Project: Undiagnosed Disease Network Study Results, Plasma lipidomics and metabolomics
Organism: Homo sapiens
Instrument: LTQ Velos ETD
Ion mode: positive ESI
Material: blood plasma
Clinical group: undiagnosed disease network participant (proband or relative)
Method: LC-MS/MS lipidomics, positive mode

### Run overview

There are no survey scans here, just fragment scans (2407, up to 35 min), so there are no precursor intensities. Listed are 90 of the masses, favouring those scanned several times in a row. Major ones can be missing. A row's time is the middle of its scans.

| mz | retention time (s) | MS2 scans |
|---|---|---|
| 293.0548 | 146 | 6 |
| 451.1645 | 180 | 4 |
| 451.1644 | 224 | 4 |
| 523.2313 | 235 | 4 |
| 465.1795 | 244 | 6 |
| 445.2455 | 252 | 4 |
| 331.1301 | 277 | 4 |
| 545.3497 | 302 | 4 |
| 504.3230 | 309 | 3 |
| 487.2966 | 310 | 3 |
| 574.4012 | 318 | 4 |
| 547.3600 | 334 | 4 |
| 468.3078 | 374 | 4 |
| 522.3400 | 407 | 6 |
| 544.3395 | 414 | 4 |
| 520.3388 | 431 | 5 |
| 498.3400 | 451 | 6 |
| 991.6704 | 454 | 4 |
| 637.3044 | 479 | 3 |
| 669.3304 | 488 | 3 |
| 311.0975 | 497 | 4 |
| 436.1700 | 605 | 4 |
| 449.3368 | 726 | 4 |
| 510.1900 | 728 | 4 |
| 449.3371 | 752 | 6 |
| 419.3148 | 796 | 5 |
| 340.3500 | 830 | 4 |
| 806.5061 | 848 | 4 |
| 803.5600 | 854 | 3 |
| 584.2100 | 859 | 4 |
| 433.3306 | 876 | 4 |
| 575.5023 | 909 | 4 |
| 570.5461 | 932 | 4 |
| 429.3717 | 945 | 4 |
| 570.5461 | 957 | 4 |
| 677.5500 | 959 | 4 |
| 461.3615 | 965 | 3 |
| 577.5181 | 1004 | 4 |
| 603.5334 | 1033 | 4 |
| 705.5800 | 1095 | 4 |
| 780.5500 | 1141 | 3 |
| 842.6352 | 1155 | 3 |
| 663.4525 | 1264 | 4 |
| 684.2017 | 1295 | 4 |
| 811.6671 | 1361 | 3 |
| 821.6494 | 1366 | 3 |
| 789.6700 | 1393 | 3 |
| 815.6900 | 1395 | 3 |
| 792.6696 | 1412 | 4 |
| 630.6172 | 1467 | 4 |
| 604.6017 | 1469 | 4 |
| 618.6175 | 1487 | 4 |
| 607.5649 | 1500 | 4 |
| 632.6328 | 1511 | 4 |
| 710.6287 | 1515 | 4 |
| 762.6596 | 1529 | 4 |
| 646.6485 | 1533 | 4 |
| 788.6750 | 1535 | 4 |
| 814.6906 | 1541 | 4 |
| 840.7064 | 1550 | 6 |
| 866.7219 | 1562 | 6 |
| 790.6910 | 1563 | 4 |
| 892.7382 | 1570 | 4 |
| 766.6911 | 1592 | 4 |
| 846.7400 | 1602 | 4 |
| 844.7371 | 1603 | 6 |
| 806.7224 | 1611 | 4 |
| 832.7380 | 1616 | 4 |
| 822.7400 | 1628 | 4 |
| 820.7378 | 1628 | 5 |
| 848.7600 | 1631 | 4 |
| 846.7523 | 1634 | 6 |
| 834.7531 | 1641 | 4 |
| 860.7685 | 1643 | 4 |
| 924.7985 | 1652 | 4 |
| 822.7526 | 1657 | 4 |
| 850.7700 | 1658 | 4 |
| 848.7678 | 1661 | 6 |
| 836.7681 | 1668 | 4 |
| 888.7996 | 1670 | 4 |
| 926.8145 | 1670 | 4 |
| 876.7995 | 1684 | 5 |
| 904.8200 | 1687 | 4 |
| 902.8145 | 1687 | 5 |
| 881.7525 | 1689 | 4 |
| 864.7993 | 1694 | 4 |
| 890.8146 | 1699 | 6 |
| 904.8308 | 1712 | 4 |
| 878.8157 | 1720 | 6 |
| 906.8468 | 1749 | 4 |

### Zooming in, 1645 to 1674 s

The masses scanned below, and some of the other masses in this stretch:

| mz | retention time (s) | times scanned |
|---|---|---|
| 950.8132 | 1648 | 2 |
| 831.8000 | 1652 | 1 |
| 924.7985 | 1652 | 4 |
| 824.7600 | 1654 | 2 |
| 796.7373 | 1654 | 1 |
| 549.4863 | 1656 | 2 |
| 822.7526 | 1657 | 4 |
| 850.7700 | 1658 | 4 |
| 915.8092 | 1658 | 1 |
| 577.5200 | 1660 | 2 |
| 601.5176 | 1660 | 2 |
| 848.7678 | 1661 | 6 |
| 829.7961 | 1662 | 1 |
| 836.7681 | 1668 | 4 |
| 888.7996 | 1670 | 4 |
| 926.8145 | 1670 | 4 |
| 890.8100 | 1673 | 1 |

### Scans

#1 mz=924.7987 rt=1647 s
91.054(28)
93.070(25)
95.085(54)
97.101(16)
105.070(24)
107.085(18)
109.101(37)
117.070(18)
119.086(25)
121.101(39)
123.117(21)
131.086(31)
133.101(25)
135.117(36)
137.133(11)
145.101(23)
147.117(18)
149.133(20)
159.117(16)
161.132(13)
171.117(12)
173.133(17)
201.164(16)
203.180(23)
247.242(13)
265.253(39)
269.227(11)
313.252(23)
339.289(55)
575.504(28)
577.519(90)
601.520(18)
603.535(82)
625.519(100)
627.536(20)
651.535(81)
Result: triacylglycerol; TG 56:6; C59H102O6; [M+NH4]+. Only the total of carbons and double bonds is known.

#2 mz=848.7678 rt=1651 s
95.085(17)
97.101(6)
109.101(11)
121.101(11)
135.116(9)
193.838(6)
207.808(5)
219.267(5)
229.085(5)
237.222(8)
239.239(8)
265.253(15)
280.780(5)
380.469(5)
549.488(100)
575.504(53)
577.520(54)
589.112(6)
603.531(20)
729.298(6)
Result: triacylglycerol; TG 50:2; C53H98O6; [M+NH4]+.

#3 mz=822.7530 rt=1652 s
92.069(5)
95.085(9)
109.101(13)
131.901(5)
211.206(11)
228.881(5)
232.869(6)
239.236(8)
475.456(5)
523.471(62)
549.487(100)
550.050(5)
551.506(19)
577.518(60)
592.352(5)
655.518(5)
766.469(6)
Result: Lipid: TG 48:1 (C51H96O6, [M+NH4]+).

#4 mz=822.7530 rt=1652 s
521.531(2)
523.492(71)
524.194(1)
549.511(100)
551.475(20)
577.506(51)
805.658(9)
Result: Best ion formula, uncertain: C51H100NO6+. A better scan would help confirm this. Estimated probability 0.78.

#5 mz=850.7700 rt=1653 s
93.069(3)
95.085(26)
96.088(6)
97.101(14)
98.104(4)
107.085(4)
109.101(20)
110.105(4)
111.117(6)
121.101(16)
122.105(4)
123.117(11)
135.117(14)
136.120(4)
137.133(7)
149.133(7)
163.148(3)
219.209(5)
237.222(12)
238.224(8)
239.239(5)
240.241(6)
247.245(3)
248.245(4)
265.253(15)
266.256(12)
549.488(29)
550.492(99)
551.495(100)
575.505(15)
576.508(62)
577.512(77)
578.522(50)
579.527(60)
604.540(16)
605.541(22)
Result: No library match. No formula scored well. Small ions: 135.117 C10H15+, 121.101 C9H13+, 109.101 C8H13+, 97.101 C7H13+, 95.085 C7H11+.

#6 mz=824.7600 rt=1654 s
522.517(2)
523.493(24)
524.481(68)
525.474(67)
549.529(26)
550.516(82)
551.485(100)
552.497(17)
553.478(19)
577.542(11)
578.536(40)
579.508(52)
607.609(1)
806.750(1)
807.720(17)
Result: Best ion formula, uncertain: C51H100NO6+. What was isolated is the M+2 isotope of that ion.

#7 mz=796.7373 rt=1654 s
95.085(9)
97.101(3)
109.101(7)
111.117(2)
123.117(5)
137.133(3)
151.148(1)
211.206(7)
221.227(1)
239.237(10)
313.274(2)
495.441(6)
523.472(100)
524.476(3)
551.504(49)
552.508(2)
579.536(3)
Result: triacylglycerol; TG 46:0; C49H94O6; [M+NH4]+.

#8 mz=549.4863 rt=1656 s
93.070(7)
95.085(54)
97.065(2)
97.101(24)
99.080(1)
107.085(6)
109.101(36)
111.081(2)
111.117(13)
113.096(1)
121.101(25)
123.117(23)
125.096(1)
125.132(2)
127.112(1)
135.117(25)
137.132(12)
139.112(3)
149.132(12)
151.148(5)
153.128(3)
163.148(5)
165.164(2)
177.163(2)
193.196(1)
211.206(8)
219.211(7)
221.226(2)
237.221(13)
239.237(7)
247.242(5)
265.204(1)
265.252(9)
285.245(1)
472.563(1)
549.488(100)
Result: The ion is C35H65O4+. Estimated probability 0.99. Class: Glycerolipids.

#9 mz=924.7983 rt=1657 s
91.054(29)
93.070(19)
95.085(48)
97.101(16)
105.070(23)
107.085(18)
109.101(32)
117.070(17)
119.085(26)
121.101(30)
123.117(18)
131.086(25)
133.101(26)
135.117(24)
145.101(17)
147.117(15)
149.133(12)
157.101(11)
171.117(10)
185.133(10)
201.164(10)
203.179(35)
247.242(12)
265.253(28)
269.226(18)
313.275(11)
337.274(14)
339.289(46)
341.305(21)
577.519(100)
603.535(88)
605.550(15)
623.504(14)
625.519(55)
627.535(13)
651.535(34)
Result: Lipid: TG 56:6 (C59H102O6, [M+NH4]+). Sum composition; the individual chains are not resolved.

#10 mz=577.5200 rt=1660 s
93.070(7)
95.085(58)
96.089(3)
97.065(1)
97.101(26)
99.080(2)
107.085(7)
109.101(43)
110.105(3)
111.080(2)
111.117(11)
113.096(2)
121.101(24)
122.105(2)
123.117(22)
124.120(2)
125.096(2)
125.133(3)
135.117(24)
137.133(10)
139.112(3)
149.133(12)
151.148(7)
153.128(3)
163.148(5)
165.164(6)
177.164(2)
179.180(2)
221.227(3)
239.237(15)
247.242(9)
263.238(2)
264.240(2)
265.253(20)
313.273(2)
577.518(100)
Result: The ion is C37H69O4+. Estimated probability 1.00.

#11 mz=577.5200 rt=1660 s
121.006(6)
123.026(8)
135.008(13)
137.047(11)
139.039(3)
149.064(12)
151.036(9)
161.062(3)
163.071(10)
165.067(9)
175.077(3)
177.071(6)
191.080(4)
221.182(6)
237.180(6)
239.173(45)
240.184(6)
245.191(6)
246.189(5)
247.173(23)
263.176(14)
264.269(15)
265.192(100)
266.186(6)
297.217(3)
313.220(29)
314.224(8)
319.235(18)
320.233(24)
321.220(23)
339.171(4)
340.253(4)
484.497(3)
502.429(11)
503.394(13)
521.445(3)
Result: The ion is C37H69O4+. A better scan would help confirm this. Some main peaks are unassigned, so the spectrum may be mixed.

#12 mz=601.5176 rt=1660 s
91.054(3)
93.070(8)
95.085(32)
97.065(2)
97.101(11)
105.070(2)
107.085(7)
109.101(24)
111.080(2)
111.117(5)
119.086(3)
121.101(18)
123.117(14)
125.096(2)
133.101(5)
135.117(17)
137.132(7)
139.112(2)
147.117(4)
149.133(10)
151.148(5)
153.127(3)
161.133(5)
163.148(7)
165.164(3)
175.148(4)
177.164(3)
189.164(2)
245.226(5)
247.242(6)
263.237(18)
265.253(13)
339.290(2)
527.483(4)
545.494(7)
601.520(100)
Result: Best ion formula, uncertain: C39H69O4+. Estimated probability 0.85.

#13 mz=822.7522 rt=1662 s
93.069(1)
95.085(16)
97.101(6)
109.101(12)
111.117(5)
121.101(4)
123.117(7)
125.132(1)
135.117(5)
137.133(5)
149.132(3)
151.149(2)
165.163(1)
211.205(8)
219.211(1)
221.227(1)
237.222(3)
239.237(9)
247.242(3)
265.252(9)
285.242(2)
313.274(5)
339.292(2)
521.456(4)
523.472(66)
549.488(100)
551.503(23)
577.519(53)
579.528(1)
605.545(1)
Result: Level 3: TG 48:1 | C51H96O6 | [M+NH4]+.

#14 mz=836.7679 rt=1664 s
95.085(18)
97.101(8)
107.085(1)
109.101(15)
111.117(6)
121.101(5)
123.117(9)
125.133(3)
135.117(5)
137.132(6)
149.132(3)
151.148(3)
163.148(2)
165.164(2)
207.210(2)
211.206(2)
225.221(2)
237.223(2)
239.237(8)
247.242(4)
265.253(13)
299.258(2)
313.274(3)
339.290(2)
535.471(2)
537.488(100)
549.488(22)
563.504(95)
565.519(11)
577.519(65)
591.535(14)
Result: triacylglycerol; TG 49:1; C52H98O6; [M+NH4]+. Sum composition; the individual chains are not resolved.

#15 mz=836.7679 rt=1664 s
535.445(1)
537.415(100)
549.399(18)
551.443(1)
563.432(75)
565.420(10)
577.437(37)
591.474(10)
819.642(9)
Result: The ion is C52H102NO6+. A better scan would help confirm this. Some main peaks are unassigned, so the spectrum may be mixed.

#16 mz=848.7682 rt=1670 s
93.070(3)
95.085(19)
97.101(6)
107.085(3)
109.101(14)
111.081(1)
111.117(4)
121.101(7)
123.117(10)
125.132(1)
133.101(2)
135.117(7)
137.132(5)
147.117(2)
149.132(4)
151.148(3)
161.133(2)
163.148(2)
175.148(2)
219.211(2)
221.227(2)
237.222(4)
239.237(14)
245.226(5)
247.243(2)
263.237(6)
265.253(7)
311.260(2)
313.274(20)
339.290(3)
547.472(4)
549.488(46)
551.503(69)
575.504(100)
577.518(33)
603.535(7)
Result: Level 3: TG 50:2 | C53H98O6 | [M+NH4]+. Sum composition; the individual chains are not resolved.

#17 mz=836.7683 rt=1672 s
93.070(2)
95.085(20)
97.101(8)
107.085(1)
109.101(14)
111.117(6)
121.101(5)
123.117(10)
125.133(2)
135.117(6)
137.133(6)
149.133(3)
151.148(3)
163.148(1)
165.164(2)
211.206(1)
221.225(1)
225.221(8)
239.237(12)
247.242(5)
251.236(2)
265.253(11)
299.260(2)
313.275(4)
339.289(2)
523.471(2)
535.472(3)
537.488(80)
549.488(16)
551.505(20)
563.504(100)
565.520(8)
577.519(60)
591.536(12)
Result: Level 3: TG 49:1 | C52H98O6 | [M+NH4]+. Sum composition; the individual chains are not resolved.

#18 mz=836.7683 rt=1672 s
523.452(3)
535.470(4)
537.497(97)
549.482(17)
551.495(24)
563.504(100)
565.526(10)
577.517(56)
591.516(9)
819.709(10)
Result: Ion C52H102NO6+, likely [M+NH4]+ of C52H98O6; structure open. Estimated probability 0.92.

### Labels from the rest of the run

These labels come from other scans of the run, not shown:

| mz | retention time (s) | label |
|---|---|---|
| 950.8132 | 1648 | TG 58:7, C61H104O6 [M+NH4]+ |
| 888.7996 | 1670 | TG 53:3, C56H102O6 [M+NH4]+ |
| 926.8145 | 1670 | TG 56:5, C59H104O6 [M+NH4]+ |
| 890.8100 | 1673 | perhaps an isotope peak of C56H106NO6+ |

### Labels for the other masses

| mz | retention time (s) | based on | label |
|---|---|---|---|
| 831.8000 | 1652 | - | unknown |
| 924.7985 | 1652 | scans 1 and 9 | TG 56:6, C59H102O6 [M+NH4]+ |
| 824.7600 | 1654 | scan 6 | perhaps an isotope peak of C51H100NO6+ |
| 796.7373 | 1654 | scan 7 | TG 46:0, C49H94O6 [M+NH4]+ |
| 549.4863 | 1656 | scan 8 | C35H65O4+ |
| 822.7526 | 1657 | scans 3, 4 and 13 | TG 48:1, C51H96O6 [M+NH4]+ |
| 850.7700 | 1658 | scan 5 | unknown |
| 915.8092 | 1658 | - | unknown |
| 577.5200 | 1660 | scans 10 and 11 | C37H69O4+ |
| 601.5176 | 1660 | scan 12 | tentatively C39H69O4+ |
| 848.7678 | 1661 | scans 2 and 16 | TG 50:2, C53H98O6 [M+NH4]+ |
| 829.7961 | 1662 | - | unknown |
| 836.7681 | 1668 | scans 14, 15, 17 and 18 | TG 49:1, C52H98O6 [M+NH4]+ |